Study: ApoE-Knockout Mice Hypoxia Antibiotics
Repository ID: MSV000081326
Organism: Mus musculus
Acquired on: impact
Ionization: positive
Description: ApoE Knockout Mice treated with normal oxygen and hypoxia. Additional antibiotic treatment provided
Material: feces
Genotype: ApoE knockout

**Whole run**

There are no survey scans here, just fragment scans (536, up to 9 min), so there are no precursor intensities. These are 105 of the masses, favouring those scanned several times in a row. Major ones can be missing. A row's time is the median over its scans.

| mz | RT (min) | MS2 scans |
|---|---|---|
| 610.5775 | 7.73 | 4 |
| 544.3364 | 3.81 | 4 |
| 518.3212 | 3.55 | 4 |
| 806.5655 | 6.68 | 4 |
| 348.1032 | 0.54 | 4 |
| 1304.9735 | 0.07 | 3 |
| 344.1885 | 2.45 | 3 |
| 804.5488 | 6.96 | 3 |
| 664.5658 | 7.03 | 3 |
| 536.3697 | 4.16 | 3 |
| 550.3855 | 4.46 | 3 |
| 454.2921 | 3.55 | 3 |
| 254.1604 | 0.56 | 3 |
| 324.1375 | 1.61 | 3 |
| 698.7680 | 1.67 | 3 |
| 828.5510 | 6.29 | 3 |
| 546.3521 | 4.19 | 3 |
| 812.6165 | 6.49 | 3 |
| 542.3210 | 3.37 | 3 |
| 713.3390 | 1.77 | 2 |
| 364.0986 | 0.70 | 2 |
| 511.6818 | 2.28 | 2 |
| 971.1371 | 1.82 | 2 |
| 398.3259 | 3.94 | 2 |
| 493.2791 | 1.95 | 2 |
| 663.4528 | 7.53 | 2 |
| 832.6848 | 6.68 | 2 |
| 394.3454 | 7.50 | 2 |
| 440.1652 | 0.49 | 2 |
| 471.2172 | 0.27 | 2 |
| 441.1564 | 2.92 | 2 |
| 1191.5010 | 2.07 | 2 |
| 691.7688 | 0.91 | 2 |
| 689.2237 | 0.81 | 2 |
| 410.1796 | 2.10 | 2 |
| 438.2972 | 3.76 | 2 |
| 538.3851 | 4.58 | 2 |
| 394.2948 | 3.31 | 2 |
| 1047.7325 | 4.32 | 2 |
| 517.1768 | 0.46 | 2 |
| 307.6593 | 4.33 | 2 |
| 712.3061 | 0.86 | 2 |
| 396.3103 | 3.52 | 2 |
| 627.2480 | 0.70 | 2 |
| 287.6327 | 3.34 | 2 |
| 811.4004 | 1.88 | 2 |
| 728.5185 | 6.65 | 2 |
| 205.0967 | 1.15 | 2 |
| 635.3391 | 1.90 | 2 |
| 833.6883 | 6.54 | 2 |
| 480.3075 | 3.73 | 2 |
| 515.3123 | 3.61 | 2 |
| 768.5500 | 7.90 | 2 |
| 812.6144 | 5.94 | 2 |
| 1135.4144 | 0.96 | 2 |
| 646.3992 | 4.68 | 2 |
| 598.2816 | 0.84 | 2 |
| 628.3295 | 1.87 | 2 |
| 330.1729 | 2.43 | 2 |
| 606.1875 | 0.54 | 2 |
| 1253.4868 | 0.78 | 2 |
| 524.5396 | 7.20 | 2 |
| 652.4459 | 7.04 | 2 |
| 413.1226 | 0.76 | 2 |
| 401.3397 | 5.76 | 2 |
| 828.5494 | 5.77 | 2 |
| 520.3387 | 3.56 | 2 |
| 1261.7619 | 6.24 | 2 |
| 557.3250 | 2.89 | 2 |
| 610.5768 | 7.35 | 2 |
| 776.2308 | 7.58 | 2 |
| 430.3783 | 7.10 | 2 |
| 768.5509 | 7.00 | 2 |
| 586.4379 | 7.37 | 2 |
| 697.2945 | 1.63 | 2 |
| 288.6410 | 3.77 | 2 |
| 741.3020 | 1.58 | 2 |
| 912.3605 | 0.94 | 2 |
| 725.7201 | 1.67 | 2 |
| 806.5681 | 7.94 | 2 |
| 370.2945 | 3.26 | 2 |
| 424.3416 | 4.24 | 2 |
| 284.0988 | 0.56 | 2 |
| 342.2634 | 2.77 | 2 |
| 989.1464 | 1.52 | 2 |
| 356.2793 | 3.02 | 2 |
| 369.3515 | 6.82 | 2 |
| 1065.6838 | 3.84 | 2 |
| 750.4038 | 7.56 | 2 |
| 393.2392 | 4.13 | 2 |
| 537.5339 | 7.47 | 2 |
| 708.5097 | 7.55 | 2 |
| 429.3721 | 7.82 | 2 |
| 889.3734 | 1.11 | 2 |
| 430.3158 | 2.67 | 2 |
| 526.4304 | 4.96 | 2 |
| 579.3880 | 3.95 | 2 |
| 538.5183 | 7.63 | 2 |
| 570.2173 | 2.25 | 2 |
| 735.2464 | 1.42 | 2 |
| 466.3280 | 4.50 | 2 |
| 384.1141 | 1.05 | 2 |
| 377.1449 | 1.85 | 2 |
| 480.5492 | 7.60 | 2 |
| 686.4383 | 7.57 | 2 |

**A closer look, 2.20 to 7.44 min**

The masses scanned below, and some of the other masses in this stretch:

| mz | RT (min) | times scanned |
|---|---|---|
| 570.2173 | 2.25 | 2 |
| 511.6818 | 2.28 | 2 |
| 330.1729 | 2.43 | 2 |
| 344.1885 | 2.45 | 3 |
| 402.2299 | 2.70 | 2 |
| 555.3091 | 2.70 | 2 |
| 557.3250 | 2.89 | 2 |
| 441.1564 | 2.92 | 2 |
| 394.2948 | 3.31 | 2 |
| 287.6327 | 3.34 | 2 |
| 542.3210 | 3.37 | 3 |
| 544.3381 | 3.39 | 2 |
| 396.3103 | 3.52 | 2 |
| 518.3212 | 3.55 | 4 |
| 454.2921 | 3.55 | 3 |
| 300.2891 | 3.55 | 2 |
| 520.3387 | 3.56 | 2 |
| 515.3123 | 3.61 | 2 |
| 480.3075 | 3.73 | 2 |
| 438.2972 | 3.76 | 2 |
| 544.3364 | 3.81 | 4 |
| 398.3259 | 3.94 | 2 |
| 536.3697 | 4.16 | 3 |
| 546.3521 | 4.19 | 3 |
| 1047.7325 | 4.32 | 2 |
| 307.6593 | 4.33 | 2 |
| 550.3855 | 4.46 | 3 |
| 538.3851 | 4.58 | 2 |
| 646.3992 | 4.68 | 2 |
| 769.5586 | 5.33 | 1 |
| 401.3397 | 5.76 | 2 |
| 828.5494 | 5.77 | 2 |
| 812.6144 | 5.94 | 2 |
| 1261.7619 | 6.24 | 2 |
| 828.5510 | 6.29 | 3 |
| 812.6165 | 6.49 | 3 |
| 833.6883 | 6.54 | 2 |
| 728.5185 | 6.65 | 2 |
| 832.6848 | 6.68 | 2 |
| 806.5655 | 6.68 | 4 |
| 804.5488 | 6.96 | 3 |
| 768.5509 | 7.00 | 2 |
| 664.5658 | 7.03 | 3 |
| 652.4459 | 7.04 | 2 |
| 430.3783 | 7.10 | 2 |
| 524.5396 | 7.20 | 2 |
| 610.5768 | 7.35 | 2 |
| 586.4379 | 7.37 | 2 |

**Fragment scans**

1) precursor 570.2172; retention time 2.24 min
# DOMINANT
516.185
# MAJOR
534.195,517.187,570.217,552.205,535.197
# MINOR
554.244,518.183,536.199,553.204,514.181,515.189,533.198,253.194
Losses from the precursor: H2O to 552.205, 2 H2O to 534.195, 3 H2O to 516.185.

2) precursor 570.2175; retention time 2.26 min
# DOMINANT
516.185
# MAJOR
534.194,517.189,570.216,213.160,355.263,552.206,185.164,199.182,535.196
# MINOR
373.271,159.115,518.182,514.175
Losses from the precursor: H2O to 552.206, 2 H2O to 534.194, 3 H2O to 516.185. Tentative formulas, best first: C27H35ClF2N3O6+, score 0.11.

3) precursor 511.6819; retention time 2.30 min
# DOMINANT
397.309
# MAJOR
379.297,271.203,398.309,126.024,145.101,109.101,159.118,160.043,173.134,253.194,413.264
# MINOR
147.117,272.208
Low-mass fragments fit 159.118 C12H15+, 147.117 C11H15+, 145.101 C11H13+, 109.101 C8H13+.

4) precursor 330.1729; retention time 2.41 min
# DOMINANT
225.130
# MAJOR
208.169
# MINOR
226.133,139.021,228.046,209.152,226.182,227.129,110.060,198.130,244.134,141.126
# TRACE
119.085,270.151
Tentative composition C16H28NO4S+. This scan alone may not settle the call.
Annotated peaks:
110.060 = C6H8NO+
139.021 = C7H7OS+
198.130 = C11H20NS+
208.169 = C13H22NO+
209.152 = C13H21O2+
225.130 = C13H21OS+
227.129 = C12H19O4+

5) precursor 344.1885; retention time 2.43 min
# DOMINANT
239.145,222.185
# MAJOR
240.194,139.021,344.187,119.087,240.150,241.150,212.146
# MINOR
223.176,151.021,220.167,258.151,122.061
Tentative composition C17H30NO4S+.
Annotated peaks:
139.021 = C7H7OS+
151.021 = C8H7OS+
212.146 = C12H22NS+
222.185 = C14H24NO+
239.145 = C14H23OS+
240.194 = C14H26NO2+
258.151 = C13H24NO2S+ loss of C4H6O2
344.187 = precursor

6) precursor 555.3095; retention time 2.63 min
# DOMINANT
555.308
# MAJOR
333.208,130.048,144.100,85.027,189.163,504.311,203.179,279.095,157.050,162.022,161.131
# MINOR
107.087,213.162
Tentative composition C28H47N2O7S+. This scan alone may not settle the call.
Annotated peaks:
85.027 = C4H5O2+
157.050 = C7H9O4+
162.022 = C5H8NO3S+
189.163 = C14H21+
203.179 = C15H23+
213.162 = C16H21+
333.208 = C17H33O4S+
555.308 = precursor

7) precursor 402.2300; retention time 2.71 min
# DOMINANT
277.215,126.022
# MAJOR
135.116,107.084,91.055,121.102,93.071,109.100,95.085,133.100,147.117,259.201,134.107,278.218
A weak lead: FA 18:3;O amide of taurine, C20H35NO5S, [M+H]+.
Annotated peaks:
91.055 = C7H7+
93.071 = C7H9+
95.085 = C7H11+
107.084 = C8H11+
121.102 = C9H13+
126.022 = C2H8NO3S+
133.100 = C10H13+
135.116 = C10H15+
147.117 = C11H15+
277.215 = C18H29O2+

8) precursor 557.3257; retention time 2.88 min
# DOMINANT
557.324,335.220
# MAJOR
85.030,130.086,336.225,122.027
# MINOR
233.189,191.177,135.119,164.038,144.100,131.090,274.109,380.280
Not annotated.

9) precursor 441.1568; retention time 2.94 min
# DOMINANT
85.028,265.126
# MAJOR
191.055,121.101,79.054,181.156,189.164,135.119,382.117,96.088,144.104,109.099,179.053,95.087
Losses from the precursor: C6H8O6 to 265.126. Low-mass fragments fit 121.101 C9H13+, 85.028 C4H5O2+, 79.054 C6H7+.

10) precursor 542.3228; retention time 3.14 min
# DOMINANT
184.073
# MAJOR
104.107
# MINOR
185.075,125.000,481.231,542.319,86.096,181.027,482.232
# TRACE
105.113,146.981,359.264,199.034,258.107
Probably LPC 20:5, C28H48NO7P, as [M+H]+.
Annotated peaks:
86.096 = C5H12N+
104.107 = C5H14NO+
125.000 = C2H6O4P+
184.073 = C5H15NO4P+
542.319 = precursor

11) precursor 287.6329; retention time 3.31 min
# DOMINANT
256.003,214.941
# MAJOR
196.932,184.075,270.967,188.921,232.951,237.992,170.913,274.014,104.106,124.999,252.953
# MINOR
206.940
Unknown.

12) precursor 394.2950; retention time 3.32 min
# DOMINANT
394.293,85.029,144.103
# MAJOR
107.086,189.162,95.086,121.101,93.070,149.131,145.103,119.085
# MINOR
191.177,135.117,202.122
Tentative composition C23H40NO4+. This scan alone may not settle the call.
Annotated peaks:
85.029 = C4H5O2+
93.070 = C7H9+
95.086 = C7H11+
107.086 = C8H11+
119.085 = C9H11+
121.101 = C9H13+
135.117 = C10H15+
144.103 = C7H14NO2+
189.162 = C14H21+
202.122 = C13H16NO+
394.293 = precursor

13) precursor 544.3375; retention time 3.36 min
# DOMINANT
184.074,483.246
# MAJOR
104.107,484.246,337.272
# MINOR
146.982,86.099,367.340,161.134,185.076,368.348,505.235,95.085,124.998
Likely formula C28H50NO7P ([M+H]+, ion C28H51NO7P+). Likely class: Glycerophospholipids. This scan alone may not settle the call.
Annotated peaks:
95.085 = C7H11+
104.107 = C5H14NO+
184.074 = C5H15NO4P+
337.272 = C21H37O3+

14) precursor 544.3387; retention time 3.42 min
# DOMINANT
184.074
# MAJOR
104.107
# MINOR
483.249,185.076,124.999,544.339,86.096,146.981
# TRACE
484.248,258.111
Probably LPC 20:4, C28H50NO7P, as [M+H]+.
Annotated peaks:
86.096 = C5H12N+
104.107 = C5H14NO+
124.999 = C2H6O4P+
184.074 = C5H15NO4P+
544.339 = precursor

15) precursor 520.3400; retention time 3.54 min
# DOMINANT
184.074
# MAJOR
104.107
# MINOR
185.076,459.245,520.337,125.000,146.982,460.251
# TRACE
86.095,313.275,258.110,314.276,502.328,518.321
A weak lead: LPC 18:2, C26H50NO7P, [M+H]+.
Annotated peaks:
104.107 = C5H14NO+
125.000 = C2H6O4P+
184.074 = C5H15NO4P+
520.337 = precursor

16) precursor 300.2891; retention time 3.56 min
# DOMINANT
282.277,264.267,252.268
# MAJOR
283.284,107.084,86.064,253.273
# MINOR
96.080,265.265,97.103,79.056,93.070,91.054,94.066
A weak lead: SPB 18:1;O2, C18H37NO2, [M+H]+.

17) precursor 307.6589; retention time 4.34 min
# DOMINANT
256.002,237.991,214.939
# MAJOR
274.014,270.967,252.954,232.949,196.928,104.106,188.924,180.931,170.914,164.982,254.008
Low-mass fragments fit 104.106 C5H14NO+. Often a marker: 104.106 (choline); isomers are possible.

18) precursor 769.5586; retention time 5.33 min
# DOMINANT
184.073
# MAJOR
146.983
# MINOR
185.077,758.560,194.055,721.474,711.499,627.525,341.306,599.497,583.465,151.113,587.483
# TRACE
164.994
Tentative composition C43H79NO8P+.

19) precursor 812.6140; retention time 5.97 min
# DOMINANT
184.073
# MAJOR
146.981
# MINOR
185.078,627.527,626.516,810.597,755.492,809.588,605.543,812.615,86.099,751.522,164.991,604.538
Probably PC 38:3, C46H86NO8P, as [M+H]+. This scan alone may not settle the call.
Annotated peaks:
184.073 = C5H15NO4P+
604.538 = C35H75NO4P+
812.615 = precursor

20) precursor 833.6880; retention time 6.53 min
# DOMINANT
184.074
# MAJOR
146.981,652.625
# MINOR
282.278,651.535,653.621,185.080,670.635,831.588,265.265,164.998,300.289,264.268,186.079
A weak lead: SM 45:4;O2, C50H95N2O6P, [M+H-H2O]+.
Annotated peaks:
184.074 = C5H15NO4P+
264.268 = C18H34N+
282.278 = C18H36NO+
300.289 = C18H38NO2+
651.535 = C39H74NO4P+•

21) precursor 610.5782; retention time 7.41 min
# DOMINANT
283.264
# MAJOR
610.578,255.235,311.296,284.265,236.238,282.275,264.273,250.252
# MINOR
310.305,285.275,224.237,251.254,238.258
Tentative composition C38H76NO4+.

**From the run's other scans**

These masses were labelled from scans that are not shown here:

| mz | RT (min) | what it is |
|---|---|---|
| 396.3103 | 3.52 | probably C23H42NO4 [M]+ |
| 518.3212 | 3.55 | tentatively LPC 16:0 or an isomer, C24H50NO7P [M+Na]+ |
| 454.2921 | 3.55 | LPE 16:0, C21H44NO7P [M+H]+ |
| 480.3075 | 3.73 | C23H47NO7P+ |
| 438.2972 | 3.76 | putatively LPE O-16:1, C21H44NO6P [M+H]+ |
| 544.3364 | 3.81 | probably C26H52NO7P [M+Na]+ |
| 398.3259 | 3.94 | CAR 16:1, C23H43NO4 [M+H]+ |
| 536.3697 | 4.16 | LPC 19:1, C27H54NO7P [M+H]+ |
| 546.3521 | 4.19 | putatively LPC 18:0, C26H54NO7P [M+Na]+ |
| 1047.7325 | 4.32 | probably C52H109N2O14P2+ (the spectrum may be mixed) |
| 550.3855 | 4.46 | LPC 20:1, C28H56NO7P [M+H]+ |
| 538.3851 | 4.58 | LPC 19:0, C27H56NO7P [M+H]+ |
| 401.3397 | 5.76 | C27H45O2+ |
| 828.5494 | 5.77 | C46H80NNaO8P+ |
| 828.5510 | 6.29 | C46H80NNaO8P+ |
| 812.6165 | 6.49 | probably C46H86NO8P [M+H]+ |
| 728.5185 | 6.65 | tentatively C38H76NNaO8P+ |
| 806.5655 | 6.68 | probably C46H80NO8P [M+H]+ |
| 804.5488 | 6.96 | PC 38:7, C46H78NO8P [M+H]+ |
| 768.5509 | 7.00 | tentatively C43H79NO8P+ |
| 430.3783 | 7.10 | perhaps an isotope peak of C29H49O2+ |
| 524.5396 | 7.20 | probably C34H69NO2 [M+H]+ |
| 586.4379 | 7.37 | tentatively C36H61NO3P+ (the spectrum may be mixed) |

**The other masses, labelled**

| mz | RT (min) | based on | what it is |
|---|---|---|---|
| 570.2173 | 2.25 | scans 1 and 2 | unknown |
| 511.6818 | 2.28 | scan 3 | unknown |
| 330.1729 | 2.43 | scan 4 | tentatively C16H28NO4S+ |
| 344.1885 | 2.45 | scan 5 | tentatively C17H30NO4S+ |
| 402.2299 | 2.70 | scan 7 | tentatively FA 18:3;O amide of taurine, C20H35NO5S [M+H]+ |
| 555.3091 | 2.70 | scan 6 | tentatively C28H47N2O7S+ |
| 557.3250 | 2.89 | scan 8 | unknown |
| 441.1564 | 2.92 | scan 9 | unknown |
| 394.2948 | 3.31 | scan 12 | tentatively C23H40NO4+ |
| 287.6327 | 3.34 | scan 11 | unknown |
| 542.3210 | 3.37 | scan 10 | likely LPC 20:5, C28H48NO7P [M+H]+ |
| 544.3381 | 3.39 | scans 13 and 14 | likely LPC 20:4, C28H50NO7P [M+H]+ |
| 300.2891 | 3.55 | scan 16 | tentatively SPB 18:1;O2, C18H37NO2 [M+H]+ |
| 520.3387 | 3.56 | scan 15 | tentatively LPC 18:2, C26H50NO7P [M+H]+ |
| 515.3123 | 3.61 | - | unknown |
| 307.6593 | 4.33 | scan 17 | unknown |
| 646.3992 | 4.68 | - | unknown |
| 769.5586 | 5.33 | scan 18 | perhaps an isotope peak of C43H79NO8P+ |
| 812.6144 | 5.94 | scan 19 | likely PC 38:3, C46H86NO8P [M+H]+ |
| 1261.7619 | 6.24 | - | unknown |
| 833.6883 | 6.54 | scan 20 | tentatively SM 45:4;O2, C50H95N2O6P [M+H-H2O]+ |
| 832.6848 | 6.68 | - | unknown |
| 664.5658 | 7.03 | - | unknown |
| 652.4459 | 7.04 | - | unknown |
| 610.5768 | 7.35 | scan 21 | tentatively C38H76NO4+ |